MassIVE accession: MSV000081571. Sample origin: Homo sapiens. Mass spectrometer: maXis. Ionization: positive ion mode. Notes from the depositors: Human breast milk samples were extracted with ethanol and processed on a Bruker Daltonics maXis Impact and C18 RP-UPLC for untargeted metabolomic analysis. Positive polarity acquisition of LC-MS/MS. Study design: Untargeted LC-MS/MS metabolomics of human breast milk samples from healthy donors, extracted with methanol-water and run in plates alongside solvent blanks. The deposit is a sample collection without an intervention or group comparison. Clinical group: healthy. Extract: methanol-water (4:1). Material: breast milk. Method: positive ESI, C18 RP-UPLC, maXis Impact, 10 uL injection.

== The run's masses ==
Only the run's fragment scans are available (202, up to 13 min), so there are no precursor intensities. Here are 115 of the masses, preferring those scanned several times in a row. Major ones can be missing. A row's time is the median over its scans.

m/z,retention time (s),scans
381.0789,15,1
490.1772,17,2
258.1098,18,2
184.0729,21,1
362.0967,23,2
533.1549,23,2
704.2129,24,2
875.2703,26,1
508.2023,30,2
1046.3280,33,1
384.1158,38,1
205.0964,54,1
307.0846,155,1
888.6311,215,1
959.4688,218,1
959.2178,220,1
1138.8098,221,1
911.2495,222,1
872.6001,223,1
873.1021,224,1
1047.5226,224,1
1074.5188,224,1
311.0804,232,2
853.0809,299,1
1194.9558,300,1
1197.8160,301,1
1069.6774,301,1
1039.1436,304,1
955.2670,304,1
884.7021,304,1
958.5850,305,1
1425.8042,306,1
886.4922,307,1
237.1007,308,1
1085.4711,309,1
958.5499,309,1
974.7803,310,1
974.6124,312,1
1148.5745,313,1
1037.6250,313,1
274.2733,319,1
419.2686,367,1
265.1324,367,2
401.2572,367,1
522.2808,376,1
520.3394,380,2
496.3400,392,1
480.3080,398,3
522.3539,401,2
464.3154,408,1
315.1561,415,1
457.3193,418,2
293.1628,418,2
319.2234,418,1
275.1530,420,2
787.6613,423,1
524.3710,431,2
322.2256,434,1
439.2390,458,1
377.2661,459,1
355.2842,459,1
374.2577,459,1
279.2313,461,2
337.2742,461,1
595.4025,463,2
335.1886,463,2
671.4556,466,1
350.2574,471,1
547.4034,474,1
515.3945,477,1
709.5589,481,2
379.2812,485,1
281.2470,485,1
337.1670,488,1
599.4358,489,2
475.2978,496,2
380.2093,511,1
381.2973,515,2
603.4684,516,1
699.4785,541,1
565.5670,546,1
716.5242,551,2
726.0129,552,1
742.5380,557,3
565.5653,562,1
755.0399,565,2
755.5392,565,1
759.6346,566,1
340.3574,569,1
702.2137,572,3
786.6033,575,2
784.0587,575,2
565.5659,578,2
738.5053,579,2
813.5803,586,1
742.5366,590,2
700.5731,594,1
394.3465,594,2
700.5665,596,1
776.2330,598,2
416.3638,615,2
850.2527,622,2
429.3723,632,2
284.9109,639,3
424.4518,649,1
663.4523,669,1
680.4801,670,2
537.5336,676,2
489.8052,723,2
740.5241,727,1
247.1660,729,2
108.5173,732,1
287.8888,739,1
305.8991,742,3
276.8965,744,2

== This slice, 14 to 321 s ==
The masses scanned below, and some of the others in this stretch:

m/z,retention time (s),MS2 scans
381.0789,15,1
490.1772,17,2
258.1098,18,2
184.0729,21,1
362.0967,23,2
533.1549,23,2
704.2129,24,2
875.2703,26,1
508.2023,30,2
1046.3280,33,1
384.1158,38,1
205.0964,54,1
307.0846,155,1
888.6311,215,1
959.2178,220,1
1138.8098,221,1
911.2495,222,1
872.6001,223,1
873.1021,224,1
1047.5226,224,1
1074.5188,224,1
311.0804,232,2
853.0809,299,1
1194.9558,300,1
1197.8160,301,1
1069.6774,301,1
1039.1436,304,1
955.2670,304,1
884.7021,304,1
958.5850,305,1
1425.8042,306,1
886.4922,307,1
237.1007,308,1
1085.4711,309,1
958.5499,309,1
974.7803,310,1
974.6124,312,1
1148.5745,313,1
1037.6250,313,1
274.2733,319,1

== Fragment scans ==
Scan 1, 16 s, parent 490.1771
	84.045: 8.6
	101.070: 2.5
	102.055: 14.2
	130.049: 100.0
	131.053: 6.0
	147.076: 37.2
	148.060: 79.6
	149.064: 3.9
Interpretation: Likely magnesium adduct ion: MgC17H30N4O11+. Estimated probability 0.56.

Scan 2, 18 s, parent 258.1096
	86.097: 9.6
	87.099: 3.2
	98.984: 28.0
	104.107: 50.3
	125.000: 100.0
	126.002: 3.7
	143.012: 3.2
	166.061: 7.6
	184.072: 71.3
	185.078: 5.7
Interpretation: [M+H]+ of Glycero-3-phosphocholine (C8H20NO6P); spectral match. C[N+](C)(C)CCOP(=O)([O-])OCC(O)CO. (Lipids and lipid-like molecules / Glycerophospholipids)

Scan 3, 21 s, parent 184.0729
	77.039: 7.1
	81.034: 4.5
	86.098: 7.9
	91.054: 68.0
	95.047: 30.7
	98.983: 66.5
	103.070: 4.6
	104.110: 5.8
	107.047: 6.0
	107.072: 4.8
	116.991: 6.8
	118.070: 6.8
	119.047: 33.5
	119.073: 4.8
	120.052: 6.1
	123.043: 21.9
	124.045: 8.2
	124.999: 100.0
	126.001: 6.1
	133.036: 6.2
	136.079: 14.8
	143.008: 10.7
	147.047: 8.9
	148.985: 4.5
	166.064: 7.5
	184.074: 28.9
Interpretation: The ion is C5H15NO4P+. A better scan would help confirm this. Estimated probability 0.97.

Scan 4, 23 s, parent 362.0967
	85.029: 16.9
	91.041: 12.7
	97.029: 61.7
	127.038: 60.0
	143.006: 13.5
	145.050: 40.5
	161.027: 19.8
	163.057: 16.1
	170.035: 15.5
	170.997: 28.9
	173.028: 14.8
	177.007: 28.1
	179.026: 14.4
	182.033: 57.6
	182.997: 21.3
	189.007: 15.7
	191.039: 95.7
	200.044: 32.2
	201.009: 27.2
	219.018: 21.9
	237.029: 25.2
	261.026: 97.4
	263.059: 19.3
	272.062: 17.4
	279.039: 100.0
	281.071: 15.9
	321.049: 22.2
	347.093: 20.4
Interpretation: Neutral losses: C6H10O5 to 200.044, C6H12O6 to 182.033.

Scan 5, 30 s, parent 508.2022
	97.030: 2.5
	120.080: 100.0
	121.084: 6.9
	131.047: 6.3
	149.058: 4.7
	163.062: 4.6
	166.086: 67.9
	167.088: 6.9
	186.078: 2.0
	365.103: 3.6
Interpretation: Ion formula probably C21H34NO13+. This ion alone may not settle the call. Estimated probability 0.68.

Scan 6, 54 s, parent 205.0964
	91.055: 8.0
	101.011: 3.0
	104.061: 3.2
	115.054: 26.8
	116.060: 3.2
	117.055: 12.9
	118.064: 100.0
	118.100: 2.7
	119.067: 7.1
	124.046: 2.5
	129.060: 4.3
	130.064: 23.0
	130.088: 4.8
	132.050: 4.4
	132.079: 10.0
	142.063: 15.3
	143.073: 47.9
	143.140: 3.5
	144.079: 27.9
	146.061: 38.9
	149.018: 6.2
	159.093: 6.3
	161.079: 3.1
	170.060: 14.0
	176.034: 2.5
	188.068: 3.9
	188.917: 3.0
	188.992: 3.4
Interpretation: Ion C11H13N2O2+, likely [M+H]+ of C11H12N2O2; structure open. A better scan would help confirm this. Estimated probability 0.91.

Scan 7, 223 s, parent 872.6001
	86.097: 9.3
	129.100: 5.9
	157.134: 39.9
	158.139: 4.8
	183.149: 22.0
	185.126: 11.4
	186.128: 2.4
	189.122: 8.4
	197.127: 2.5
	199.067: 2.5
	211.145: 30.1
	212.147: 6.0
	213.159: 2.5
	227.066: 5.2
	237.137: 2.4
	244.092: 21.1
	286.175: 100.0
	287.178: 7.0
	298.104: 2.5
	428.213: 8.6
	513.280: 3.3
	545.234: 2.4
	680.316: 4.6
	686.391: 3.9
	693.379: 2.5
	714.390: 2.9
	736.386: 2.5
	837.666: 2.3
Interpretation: By mass alone: 157.134 C8H17N2O+, 86.097 C5H12N+.

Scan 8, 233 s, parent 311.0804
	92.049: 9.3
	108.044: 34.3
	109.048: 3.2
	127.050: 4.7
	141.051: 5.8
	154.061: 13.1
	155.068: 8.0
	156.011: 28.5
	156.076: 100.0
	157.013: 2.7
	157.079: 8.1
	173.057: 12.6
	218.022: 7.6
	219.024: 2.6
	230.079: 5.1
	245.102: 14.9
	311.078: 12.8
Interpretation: Likely Sulfadimethoxine, COc1cc(NS(=O)(=O)c2ccc(N)cc2)nc(OC)n1 (C12H14N4O4S, [M+H]+). Estimated probability 0.79. Likely class: Benzene and substituted derivatives.
Ranked candidates for C12H14N4O4S [M+H]+:
Sulfadimethoxine, COc1cc(NS(=O)(=O)c2ccc(N)cc2)nc(OC)n1 (79%)
sulphamoprine, COc1cc(OC)nc(NS(=O)(=O)c2ccc(N)cc2)n1 (9%)
Sulfadoxine, COc1ncnc(NS(=O)(=O)c2ccc(N)cc2)c1OC (5%)
not listed (7%)

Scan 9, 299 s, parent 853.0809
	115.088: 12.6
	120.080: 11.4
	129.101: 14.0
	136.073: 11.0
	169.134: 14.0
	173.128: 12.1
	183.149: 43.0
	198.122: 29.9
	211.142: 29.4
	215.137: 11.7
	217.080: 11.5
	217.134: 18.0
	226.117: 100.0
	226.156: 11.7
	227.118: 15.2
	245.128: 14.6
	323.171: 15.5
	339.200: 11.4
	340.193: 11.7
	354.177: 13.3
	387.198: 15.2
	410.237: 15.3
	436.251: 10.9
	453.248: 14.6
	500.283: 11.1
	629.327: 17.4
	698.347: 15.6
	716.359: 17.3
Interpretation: By mass alone: 173.128 C8H17N2O2+, 120.080 C8H10N+.

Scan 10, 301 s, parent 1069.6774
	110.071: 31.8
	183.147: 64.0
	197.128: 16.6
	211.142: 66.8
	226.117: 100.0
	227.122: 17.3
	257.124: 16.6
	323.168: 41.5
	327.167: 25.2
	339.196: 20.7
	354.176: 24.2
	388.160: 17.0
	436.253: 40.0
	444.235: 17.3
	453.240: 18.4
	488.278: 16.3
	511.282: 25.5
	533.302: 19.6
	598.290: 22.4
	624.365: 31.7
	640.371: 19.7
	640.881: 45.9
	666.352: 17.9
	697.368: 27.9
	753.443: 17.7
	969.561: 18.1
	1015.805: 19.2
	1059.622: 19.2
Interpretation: By mass alone: 110.071 C5H8N3+.

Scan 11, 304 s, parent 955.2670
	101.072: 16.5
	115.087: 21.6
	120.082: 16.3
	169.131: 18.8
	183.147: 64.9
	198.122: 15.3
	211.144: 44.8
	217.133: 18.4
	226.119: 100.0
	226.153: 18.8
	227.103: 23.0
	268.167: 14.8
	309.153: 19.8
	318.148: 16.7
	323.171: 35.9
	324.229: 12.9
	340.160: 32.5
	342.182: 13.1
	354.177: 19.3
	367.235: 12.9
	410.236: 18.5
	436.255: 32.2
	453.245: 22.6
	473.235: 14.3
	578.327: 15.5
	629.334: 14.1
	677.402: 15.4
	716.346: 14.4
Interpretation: By mass alone: 115.087 C5H11N2O+.

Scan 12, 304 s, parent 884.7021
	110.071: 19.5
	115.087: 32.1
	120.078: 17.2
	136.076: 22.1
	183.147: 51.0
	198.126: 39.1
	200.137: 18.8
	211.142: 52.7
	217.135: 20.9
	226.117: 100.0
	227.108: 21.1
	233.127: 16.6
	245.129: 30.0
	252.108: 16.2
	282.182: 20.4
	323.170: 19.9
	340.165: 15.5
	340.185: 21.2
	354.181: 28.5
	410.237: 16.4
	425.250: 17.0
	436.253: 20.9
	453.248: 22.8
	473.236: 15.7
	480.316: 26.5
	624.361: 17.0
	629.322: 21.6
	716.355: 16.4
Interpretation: By mass alone: 136.076 C8H10NO+, 115.087 C5H11N2O+, 110.071 C5H8N3+.

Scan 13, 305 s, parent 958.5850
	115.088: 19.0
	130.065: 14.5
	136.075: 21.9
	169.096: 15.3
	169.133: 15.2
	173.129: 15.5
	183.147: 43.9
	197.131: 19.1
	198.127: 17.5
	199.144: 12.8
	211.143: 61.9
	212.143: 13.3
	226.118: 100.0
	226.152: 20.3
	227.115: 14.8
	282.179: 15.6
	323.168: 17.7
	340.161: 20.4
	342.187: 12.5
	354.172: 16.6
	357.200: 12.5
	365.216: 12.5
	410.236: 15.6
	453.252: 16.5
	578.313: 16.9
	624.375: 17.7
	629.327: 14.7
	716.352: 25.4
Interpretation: By mass alone: 169.133 C9H17N2O+, 136.075 C8H10NO+, 130.065 C9H8N+.

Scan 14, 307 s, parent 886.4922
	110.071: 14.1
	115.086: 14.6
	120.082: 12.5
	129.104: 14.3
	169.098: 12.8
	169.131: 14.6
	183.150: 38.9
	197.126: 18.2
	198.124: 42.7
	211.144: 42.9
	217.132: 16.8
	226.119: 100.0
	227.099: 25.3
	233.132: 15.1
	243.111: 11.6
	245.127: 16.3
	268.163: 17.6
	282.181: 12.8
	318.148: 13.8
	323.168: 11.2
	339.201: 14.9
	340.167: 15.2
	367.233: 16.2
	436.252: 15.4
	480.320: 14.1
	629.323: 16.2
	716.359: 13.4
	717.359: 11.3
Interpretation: By mass alone: 115.086 C5H11N2O+.

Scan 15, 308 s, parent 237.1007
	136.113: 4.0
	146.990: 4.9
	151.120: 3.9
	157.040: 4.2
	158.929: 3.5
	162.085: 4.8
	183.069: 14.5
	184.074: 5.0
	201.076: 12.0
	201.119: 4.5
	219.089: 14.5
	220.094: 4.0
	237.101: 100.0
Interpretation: Neutral losses: H2O to 219.089, 3 H2O to 183.069.

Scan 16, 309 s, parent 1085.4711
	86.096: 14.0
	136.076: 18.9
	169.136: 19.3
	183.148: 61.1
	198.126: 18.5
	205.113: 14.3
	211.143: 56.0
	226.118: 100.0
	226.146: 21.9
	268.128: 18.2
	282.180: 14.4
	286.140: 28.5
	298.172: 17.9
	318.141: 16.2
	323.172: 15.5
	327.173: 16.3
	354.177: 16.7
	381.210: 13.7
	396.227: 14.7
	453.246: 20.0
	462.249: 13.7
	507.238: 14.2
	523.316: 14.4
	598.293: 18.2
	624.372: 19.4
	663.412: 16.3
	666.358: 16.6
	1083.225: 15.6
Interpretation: By mass alone: 136.076 C8H10NO+, 86.096 C5H12N+.

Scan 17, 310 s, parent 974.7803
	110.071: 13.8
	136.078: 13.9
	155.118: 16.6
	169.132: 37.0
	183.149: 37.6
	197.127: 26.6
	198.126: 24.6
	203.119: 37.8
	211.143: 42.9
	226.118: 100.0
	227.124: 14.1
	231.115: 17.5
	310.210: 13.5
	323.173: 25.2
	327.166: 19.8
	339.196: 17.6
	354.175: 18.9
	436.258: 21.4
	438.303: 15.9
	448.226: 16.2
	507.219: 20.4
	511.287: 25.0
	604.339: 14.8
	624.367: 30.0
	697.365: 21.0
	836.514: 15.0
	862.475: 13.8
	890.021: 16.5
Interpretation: By mass alone: 155.118 C8H15N2O+.

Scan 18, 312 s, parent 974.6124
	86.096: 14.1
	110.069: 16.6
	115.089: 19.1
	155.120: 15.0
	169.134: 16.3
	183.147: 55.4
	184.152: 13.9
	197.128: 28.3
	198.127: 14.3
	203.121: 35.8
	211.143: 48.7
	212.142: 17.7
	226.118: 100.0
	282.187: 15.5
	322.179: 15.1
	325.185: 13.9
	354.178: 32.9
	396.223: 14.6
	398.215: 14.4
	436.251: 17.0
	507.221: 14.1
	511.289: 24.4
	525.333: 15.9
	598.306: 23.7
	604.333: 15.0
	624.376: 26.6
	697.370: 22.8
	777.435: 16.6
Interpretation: By mass alone: 86.096 C5H12N+.

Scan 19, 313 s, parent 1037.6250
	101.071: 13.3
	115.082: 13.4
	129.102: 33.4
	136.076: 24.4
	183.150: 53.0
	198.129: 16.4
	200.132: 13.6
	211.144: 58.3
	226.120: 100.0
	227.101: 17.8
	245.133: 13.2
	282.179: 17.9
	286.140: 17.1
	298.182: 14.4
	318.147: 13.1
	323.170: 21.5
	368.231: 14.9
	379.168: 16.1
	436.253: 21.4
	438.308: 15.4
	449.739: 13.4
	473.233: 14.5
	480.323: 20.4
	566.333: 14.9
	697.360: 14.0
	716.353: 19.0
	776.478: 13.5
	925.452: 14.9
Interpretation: By mass alone: 136.076 C8H10NO+, 101.071 C4H9N2O+.

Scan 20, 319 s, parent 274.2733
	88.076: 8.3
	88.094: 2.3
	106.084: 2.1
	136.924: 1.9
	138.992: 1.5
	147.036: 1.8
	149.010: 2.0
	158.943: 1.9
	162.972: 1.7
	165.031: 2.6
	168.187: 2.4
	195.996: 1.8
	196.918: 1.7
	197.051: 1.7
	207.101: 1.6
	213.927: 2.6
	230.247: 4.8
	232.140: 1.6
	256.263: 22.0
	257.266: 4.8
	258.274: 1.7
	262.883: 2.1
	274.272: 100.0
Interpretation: The ion is C16H36NO2+. Estimated probability 0.93.
Ranked candidates:
Palmitic acid, CCCCCCCCCCCCCCCC(=O)O as [M+NH4]+ (23%)
Lauryldiethanolamine, CCCCCCCCCCCCN(CCO)CCO as [M+H]+ (11%)
not listed (66%)

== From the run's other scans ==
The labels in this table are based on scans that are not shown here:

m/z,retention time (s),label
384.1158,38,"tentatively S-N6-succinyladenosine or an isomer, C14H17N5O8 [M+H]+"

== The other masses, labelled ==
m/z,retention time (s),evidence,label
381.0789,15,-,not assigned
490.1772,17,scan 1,probably a magnesium adduct ion
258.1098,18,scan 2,"putatively Glycero-3-phosphocholine, C8H20NO6P [M+H]+"
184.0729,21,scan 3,probably C5H15NO4P+
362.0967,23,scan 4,not assigned
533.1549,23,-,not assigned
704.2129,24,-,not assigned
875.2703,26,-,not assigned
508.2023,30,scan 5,tentatively C21H34NO13+
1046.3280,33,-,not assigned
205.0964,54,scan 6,probably C11H12N2O2 [M+H]+
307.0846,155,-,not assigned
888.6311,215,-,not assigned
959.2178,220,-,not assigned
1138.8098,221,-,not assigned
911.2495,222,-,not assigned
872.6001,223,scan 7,not assigned
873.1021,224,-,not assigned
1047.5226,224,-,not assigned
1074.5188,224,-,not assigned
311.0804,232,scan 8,"likely Sulfadimethoxine, C12H14N4O4S [M+H]+, often an added standard"
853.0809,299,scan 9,not assigned
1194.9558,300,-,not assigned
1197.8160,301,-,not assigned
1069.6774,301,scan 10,not assigned
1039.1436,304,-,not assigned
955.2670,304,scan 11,not assigned
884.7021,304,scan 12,not assigned
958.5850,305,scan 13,not assigned
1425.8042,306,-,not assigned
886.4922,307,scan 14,not assigned
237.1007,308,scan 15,not assigned
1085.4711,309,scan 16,not assigned
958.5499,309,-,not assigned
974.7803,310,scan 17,not assigned
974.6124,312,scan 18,not assigned
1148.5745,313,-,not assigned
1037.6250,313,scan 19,not assigned
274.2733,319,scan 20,C16H36NO2+